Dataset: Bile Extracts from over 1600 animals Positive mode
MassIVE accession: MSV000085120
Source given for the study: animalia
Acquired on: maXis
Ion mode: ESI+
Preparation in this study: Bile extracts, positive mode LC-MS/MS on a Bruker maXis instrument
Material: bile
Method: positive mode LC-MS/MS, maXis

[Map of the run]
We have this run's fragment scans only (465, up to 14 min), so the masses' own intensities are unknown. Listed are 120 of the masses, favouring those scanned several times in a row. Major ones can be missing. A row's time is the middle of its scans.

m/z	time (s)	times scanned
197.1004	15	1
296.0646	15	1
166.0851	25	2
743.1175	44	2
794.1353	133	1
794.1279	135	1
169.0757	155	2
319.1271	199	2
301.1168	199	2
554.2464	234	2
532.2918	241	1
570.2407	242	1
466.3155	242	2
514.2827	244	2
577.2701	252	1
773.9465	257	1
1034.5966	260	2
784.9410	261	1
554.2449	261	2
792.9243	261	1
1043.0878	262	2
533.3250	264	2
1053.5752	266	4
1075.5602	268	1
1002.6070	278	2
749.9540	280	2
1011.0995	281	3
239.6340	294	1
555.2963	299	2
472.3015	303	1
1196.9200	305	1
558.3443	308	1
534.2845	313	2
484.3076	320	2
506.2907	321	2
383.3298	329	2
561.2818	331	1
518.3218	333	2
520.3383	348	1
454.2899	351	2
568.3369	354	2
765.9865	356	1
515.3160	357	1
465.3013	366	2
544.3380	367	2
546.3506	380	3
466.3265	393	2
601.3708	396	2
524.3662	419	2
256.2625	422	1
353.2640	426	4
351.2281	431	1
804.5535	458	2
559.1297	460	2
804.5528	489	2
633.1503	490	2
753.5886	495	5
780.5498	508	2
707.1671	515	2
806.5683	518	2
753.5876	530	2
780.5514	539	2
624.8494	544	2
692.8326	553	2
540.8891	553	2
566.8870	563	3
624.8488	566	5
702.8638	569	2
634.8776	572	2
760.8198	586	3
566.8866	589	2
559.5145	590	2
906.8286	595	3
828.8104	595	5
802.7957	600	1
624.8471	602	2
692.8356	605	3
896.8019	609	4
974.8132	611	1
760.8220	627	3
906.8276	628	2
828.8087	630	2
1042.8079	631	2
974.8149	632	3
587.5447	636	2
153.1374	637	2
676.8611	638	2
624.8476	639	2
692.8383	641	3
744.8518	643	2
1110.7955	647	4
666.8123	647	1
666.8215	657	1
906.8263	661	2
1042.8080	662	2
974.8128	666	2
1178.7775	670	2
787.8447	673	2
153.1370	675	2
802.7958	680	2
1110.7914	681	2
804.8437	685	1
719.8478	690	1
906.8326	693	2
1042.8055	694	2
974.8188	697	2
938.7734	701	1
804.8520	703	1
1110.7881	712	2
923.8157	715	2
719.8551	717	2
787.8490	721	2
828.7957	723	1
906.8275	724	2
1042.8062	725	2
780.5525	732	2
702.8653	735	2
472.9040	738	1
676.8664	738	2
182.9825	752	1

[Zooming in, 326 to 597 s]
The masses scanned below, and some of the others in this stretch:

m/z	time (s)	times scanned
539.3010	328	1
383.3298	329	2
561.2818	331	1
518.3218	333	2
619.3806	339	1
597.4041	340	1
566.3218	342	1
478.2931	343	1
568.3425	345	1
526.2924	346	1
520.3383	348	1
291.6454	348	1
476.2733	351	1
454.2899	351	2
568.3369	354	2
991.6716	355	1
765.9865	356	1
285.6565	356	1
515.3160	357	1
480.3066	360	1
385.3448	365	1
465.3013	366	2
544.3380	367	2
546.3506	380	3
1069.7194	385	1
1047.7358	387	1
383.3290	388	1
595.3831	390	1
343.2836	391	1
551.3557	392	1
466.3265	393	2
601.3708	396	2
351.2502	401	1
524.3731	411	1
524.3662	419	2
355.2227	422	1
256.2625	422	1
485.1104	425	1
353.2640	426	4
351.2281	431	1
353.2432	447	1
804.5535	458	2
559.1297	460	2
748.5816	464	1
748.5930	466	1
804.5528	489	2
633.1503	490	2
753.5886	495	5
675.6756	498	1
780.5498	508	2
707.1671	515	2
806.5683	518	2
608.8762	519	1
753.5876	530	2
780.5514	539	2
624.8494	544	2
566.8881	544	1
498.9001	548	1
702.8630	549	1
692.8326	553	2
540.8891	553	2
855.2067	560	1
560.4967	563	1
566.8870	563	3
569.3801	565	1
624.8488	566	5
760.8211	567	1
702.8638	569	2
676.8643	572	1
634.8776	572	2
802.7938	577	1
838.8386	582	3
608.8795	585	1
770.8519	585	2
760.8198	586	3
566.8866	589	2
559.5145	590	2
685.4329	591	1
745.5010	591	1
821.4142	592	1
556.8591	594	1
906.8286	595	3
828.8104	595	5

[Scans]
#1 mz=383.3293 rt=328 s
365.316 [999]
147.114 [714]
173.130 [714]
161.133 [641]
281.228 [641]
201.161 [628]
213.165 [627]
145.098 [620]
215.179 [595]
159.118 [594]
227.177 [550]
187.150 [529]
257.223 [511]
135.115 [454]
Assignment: C27H43O+; most likely C27H46O3 as [M+H-2H2O]+. No structure assigned. Confidence 0.77. Class: Steroids and steroid derivatives.
Peak assignments:
  365.316: C27H41+ loss of H2O
  281.228: C21H29+
  227.177: C17H23+
  215.179: C16H23+
  213.165: C16H21+
  161.133: C12H17+
  159.118: C12H15+
  135.115: C10H15+
Chance of each structure for C27H46O3 [M+H-2H2O]+:
  CC(C)=CCCC(C)C1CCC2C3C(O)CC4CC(O)CCC4(C)C3CC(O)C12C: 0.11
  other: 0.89

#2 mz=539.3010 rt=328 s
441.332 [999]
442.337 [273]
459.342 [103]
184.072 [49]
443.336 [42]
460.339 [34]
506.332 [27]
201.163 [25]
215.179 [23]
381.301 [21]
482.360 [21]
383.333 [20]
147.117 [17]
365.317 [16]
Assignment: C27H48NaO7S+; most likely C27H48O7S as [M+Na]+. No structure assigned. Confidence 0.98. Class: Steroids and steroid derivatives.
Peak assignments:
  459.342: C27H48NaO4+ loss of SO3
  441.332: C27H46NaO3+ loss of H2O4S

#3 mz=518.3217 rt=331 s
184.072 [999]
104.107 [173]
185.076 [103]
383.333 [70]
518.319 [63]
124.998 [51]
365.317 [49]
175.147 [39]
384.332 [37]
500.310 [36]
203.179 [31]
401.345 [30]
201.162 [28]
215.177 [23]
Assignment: [M+H]+ of LPC 18:3, C26H48NO7P (rule-based lipid annotation). Double-bond position and branching are not determined.
Peak assignments:
  518.319: C26H49NO7P+ precursor
  365.317: C20H46O3P+
  184.072: C5H15NO4P+
  124.998: C2H6O4P+
  104.107: C5H14NO+

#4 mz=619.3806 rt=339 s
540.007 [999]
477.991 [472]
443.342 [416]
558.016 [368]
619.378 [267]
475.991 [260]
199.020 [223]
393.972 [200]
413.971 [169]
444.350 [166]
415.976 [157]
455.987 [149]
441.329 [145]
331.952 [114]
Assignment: Best ion formula, uncertain: C33H56NaO9+. Much of the strong signal is not assigned to this ion.

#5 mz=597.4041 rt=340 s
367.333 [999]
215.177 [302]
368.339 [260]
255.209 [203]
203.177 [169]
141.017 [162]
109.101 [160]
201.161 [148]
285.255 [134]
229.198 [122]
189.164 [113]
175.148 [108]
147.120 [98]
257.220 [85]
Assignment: C33H57O9+; most likely C33H56O9 as [M+H]+. No structure assigned. Confidence 0.94.
Peak assignments:
  367.333: C27H43+
  285.255: C21H33+
  255.209: C19H27+
  189.164: C14H21+
  175.148: C13H19+
  141.017: C6H5O4+
  109.101: C8H13+

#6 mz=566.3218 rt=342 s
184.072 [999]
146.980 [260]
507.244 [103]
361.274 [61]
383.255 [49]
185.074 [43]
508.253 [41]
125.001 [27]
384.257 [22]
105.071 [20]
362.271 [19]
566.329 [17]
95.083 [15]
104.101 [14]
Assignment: The ion is C28H50NNaO7P+. Confidence 1.00.
Peak assignments:
  507.244: C25H41NaO7P+ loss of C3H9N
  146.980: C2H5NaO4P+

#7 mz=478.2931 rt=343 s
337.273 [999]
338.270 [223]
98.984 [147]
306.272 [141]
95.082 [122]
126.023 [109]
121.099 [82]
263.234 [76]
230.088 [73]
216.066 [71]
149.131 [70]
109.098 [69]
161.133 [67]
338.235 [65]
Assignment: [M+H]+ of LPE 18:2, C23H44NO7P (rule-based lipid annotation). Double-bond position and branching are not determined.
Peak assignments:
  338.270: C20H36NO3+
  337.273: C21H37O3+
  263.234: C18H31O+
  216.066: C12H10NO3+
  161.133: C12H17+
  149.131: C11H17+
  98.984: H4O4P+

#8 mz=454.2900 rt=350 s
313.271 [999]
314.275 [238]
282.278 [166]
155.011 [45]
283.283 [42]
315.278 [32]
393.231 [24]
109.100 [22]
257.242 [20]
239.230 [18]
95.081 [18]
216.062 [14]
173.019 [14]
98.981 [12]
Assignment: [M+H]+ of LPE 16:0, C21H44NO7P (rule-based lipid annotation).
Peak assignments:
  313.271: C19H37O3+
  282.278: C18H36NO+
  155.011: C3H8O5P+

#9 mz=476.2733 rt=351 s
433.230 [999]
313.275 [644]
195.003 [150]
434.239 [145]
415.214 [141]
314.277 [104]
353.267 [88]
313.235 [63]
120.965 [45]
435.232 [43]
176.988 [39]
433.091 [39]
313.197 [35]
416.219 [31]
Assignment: Comes out with scan 8, and together they fit one molecule, C21H44NO7P, as [M+H]+ there and [M+Na]+ here. Tentative: LPE 16:0 (C21H44NO7P, [M+Na]+).
Peak assignments:
  433.230: C19H39NaO7P+ loss of C2H5N
  353.267: C19H38NaO4+
  313.275: C19H37O3+
  195.003: C3H9NaO6P+

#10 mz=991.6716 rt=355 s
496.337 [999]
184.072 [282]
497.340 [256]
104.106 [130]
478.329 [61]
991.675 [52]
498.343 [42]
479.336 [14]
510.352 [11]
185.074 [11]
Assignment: The ion is C48H101N2O14P2+. Confidence 0.98. Class: Glycerophospholipids.
Peak assignments:
  991.675: C48H101N2O14P2+ precursor
  184.072: C5H15NO4P+
  104.106: C5H14NO+

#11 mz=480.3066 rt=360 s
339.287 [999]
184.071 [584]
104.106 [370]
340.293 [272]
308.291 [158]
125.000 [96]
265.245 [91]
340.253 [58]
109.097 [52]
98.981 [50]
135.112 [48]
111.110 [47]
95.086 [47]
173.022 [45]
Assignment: The ion is C23H47NO7P+. Confidence 1.00. Class: Glycerophospholipids.
Peak assignments:
  339.287: C21H39O3+
  184.071: C5H15NO4P+
  125.000: C2H6O4P+
  104.106: C5H14NO+
  95.086: C7H11+

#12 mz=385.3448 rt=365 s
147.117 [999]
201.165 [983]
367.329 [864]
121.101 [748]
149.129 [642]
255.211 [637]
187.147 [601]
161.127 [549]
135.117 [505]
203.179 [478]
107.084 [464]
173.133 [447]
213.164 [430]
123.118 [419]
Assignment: The ion is C27H45O+. Confidence 0.99.
Peak assignments:
  255.211: C19H27+
  213.164: C16H21+
  203.179: C15H23+
  201.165: C15H21+
  187.147: C14H19+
  173.133: C13H17+
  147.117: C11H15+
  135.117: C10H15+
  123.118: C9H15+
  121.101: C9H13+
  107.084: C8H11+
Chance of each structure:
  Vitamin D3, C=C1CCC(O)CC1=CC=C1CCCC2(C)C1CCC2C(C)CCCC(C)C as [M+H]+: 0.04
  15alpha-Hydroxycholestene, CC(C)CCCC(C)C1CC(O)C2=C3CCC4CC(O)CCC4(C)C3CCC21C as [M+H-H2O]+: 0.03
  CC(C)CCCC(C)C1CC(O)C2C3C(O)CC4CC(O)CCC4(C)C3CCC12C as [M+H-2H2O]+ (in silico): 0.03
  CC(C)CCCC(C)C1C(O)CC2C3C(O)CC4CC(O)CCC4(C)C3CCC21C as [M+H-2H2O]+ (in silico): 0.03
  other: 0.87

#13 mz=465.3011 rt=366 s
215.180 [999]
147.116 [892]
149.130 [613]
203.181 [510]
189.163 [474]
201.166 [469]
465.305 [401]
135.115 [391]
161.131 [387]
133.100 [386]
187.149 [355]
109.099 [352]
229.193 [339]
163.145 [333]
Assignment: C27H45O4S+; most likely C27H48O6S as [M+H-2H2O]+. No structure assigned. Confidence 0.90.
Peak assignments:
  465.305: C27H45O4S+ precursor
  229.193: C17H25+
  215.180: C16H23+
  203.181: C12H27S+
  201.166: C12H25S+
  189.163: C14H21+
  187.149: C14H19+
  161.131: C12H17+
  147.116: C11H15+
  135.115: C10H15+
  133.100: C10H13+
Chance of each structure for C27H48O6S [M+H-2H2O]+:
  CC(C)C(CCC(C)C1CCC2C3C(O)CC4CC(O)CCC4(C)C3CCC12C)OS(=O)(=O)O: 0.17
  CC(CCCC(C)C1CCC2C3C(O)CC4CC(O)CCC4(C)C3CCC12C)COS(=O)(=O)O (in silico): 0.08
  other: 0.75

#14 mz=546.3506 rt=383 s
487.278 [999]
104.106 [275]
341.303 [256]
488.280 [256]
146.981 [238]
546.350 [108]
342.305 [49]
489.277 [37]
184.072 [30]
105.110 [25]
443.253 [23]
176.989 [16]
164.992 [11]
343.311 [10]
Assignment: LPC 18:0, C26H54NO7P, [M+Na]+ (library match). The spectrum gives chain length, not branching or attachment site.
Peak assignments:
  546.350: C26H54NNaO7P+ precursor
  487.278: C23H45NaO7P+ loss of C3H9N
  443.253: C21H41NaO6P+
  341.303: C21H41O3+
  146.981: C2H5NaO4P+
  104.106: C5H14NO+

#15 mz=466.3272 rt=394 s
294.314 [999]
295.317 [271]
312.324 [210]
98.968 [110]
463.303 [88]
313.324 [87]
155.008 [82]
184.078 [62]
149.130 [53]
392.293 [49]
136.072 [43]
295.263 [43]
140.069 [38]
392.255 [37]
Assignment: C23H49NO6P+; most likely C23H48NO6P as [M+H]+. No structure assigned. Confidence 0.94.
Peak assignments:
  392.293: C20H43NO4P+ loss of C3H6O2
  312.324: C20H42NO+
  295.263: C19H35O2+
  294.314: C20H40N+
Chance of each structure for C23H48NO6P [M+H]+:
  CCCCCCCCC=CCCCCCCCCNCCOP(=O)(O)OCC(O)CO (in silico): 0.09
  other: 0.91

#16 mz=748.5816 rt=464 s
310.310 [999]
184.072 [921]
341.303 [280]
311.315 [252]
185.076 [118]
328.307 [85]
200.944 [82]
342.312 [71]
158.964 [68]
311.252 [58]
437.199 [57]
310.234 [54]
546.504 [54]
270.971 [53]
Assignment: C41H83NO8P+; most likely C41H82NO8P as [M+H]+. No structure assigned. Confidence 0.95.
Peak assignments:
  341.303: C21H41O3+
  310.310: C20H40NO+
  184.072: C5H15NO4P+
Chance of each structure for C41H82NO8P [M+H]+:
  LPE-N (FA)36:0|LPE-N (FA 18:0)18:0, CCCCCCCCCCCCCCCCCC(=O)NCCOP(=O)(O)OCC(O)COC(=O)CCCCCCCCCCCCCCCCC: 0.22
  CCCCCCCCCCCCCCCCCC(=O)NCCOP(=O)(O)OCC(COCCCCCCCCCCCCCCCC)OC(C)=O: 0.03
  other: 0.75

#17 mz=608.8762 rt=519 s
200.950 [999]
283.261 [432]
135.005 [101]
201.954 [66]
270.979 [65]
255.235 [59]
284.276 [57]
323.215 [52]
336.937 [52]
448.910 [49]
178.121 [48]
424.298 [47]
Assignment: Reads as inorganic or metal-containing ion. This scan alone may not settle the call. Confidence 0.78.

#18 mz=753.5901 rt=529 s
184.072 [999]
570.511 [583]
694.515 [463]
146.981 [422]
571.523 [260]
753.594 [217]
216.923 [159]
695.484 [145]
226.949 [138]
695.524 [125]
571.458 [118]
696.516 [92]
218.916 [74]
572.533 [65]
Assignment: Best ion formula, uncertain: C41H83N2NaO6P+. This scan alone may not settle the call. Confidence 0.80.
Peak assignments:
  753.594: C41H83N2NaO6P+ precursor
  694.515: C38H74NNaO6P+ loss of C3H9N

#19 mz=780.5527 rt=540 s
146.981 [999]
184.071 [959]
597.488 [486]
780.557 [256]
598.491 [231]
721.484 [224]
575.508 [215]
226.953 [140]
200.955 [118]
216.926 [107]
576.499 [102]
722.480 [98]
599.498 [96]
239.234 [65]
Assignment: The ion is C42H80NNaO8P+. This scan alone may not settle the call. Confidence 0.95.
Peak assignments:
  780.557: C42H80NNaO8P+ precursor
  721.484: C39H71NaO8P+ loss of C3H9N
  575.508: C37H67O4+
  200.955: C4H3NaO6P+
  146.981: C2H5NaO4P+

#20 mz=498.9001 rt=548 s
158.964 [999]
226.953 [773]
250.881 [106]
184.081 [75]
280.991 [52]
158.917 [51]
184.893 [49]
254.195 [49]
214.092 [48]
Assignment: Reads as salt cluster ion. This scan alone may not settle the call. Confidence 0.78.

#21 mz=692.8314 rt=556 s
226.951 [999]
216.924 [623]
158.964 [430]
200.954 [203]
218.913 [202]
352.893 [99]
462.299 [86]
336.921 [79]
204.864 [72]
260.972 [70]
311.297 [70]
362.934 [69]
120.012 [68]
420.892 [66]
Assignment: Reads as inorganic or metal-containing ion. Confidence 0.80.

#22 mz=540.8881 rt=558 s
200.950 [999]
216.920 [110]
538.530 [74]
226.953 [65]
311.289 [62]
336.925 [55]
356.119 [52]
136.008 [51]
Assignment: Reads as inorganic or metal-containing ion. Confidence 0.80.

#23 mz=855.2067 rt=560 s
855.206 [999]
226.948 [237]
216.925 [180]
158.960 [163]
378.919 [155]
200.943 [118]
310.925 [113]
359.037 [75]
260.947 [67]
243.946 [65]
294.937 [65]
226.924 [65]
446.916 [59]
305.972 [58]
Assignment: Best ion formula, uncertain: C42H40NaO18+. This scan alone may not settle the call.

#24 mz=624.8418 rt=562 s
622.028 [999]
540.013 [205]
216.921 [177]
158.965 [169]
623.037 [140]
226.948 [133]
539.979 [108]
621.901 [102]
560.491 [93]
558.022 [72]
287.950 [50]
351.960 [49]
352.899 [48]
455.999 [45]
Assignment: Reads as inorganic or metal-containing ion. This scan alone may not settle the call. Confidence 0.78.

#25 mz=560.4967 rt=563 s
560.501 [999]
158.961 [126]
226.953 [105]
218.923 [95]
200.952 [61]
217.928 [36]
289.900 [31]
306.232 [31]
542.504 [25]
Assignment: Reads as inorganic or metal-containing ion. Confidence 0.80.

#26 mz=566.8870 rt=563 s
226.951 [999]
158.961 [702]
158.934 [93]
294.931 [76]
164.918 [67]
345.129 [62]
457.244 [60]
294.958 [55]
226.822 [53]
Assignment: Reads as salt cluster ion. Confidence 0.86.

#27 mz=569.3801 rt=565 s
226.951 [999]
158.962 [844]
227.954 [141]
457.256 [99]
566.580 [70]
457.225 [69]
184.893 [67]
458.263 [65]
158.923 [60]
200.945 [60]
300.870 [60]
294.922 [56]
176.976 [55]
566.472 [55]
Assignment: The ion is C33H54NaO6+. This ion alone may not settle the call. Much of the strong signal is not assigned to this ion.

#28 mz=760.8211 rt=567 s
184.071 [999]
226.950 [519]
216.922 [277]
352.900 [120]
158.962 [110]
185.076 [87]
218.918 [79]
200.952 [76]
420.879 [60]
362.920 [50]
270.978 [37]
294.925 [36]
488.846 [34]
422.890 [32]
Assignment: Probably not a sample metabolite as such: salt cluster ion, C10H10O20ClNa12+. This scan alone may not settle the call. Confidence 0.72.

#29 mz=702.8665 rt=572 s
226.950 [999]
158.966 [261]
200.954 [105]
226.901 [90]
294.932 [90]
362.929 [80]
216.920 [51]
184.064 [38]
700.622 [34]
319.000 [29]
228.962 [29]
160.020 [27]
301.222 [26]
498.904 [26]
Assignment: Reads as salt cluster ion. Confidence 0.64.

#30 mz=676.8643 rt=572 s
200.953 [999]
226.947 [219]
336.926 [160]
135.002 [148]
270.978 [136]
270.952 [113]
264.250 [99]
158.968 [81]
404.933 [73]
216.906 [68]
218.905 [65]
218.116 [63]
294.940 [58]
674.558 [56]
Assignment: Reads as inorganic or metal-containing ion. Confidence 0.80.

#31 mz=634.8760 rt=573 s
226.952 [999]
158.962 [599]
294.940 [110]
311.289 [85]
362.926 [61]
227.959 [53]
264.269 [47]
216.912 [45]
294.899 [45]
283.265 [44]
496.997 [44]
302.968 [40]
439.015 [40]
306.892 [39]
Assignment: Reads as salt cluster ion. Confidence 0.80.

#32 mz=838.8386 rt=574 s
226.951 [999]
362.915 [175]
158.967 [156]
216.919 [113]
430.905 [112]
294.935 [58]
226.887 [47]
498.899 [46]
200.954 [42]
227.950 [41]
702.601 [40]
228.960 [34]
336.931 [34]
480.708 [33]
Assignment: Reads as salt cluster ion. This scan alone may not settle the call. Confidence 0.70.

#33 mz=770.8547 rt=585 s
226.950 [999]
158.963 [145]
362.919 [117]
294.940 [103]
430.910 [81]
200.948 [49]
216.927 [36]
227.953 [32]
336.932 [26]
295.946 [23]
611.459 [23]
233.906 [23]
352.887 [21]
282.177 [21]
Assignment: Reads as salt cluster ion. This scan alone may not settle the call. Confidence 0.88.

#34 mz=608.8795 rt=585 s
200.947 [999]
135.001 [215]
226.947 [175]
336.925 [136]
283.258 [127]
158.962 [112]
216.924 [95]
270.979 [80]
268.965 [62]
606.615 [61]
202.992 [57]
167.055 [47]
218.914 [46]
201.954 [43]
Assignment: Reads as inorganic or metal-containing ion. Confidence 0.80.

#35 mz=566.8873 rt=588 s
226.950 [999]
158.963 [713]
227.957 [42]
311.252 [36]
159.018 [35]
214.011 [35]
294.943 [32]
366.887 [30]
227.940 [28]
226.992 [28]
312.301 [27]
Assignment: Reads as salt cluster ion. Confidence 0.80.

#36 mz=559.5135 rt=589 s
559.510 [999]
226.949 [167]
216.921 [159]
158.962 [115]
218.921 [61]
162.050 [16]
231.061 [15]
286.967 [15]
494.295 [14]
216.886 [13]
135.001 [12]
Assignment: Reads as inorganic or metal-containing ion. Confidence 0.80.

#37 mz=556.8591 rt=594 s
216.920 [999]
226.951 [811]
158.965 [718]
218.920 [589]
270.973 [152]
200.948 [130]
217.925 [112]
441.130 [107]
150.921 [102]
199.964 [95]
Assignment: Reads as inorganic or metal-containing ion. Confidence 0.80.

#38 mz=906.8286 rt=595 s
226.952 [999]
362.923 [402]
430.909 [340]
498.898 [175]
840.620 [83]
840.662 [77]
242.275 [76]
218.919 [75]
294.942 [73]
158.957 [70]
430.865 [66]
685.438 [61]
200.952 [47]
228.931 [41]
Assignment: Reads as salt cluster ion. This scan alone may not settle the call. Confidence 0.88.

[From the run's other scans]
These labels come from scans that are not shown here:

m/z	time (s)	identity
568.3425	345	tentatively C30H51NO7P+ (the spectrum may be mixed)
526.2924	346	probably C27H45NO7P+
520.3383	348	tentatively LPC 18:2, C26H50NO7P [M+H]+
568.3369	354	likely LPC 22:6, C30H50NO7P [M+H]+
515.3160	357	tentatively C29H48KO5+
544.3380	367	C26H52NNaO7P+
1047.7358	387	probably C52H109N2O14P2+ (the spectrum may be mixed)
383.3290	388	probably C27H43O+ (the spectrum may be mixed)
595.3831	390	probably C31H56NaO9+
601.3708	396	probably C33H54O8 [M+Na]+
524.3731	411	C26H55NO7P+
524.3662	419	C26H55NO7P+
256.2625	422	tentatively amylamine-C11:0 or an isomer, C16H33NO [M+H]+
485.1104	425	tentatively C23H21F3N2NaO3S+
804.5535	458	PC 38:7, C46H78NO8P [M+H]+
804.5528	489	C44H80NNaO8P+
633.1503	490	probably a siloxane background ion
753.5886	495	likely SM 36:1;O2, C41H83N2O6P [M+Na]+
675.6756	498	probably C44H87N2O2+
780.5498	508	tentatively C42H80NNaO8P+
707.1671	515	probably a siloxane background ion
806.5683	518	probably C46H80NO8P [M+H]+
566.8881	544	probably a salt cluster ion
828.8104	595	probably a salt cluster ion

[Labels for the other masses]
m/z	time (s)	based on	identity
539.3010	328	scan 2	probably C27H48O7S [M+Na]+
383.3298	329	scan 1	probably C27H46O3 [M+H-2H2O]+
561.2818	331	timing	probably [M+2Na-H]+ of the molecule that gives 539.3010 (C27H48O7S)
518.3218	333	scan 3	LPC 18:3, C26H48NO7P [M+H]+
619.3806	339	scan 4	tentatively C33H56NaO9+ (the spectrum may be mixed)
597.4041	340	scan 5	probably C33H56O9 [M+H]+
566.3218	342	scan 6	C28H50NNaO7P+
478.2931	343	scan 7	LPE 18:2, C23H44NO7P [M+H]+
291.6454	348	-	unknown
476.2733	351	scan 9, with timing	probably [M+Na]+ of the molecule that gives 454.2899 (LPE 16:0)
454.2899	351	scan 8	LPE 16:0, C21H44NO7P [M+H]+
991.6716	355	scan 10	C48H101N2O14P2+
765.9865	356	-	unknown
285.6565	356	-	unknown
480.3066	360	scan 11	C23H47NO7P+
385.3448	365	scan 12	C27H45O+
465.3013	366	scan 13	probably C27H48O6S [M+H-2H2O]+
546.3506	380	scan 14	putatively LPC 18:0, C26H54NO7P [M+Na]+
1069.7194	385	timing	probably [2M+Na]+ of the molecule that gives 546.3506 (putatively LPC 18:0)
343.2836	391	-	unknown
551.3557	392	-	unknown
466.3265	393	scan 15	probably C23H48NO6P [M+H]+
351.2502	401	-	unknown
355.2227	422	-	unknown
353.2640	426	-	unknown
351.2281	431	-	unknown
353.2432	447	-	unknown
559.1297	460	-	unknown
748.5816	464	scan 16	probably C41H82NO8P [M+H]+
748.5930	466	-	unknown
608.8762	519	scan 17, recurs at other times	probably an inorganic or metal-containing ion (perhaps background, or a peak's tail)
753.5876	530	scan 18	tentatively C41H83N2NaO6P+
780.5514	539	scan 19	probably C42H80NNaO8P+
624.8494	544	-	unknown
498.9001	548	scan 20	probably a salt cluster ion
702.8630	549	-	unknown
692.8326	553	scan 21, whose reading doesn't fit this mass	unknown
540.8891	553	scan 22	probably an inorganic or metal-containing ion
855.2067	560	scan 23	tentatively C42H40NaO18+
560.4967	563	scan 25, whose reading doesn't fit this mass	unknown
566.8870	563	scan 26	probably a salt cluster ion
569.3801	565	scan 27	probably C33H54NaO6+ (the spectrum may be mixed)
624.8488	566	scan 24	probably an inorganic or metal-containing ion
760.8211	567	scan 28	probably a salt cluster ion
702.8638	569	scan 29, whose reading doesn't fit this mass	unknown
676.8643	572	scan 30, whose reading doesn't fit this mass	unknown
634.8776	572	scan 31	probably a salt cluster ion
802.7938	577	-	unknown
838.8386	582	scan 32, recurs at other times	probably a salt cluster ion (perhaps background, or a peak's tail)
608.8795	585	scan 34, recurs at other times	probably an inorganic or metal-containing ion (perhaps background, or a peak's tail)
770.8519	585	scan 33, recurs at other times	probably a salt cluster ion (perhaps background, or a peak's tail)
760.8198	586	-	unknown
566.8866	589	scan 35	probably a salt cluster ion
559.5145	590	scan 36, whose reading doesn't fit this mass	unknown
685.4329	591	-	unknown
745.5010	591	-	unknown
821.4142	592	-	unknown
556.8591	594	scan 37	probably an inorganic or metal-containing ion
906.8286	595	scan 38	probably a salt cluster ion

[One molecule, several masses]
- At 328 s, 2 masses probably come from one molecule, C27H48O7S: 539.3010 [M+Na]+ and 561.2818 [M+2Na-H]+.
- At 351 s, 2 masses probably come from one molecule, LPE 16:0 (C21H44NO7P): 454.2899 [M+H]+ and 476.2733 [M+Na]+.
- At 380 s, 2 masses probably come from one molecule, putatively LPC 18:0 (C26H54NO7P): 546.3506 [M+Na]+ and 1069.7194 [2M+Na]+.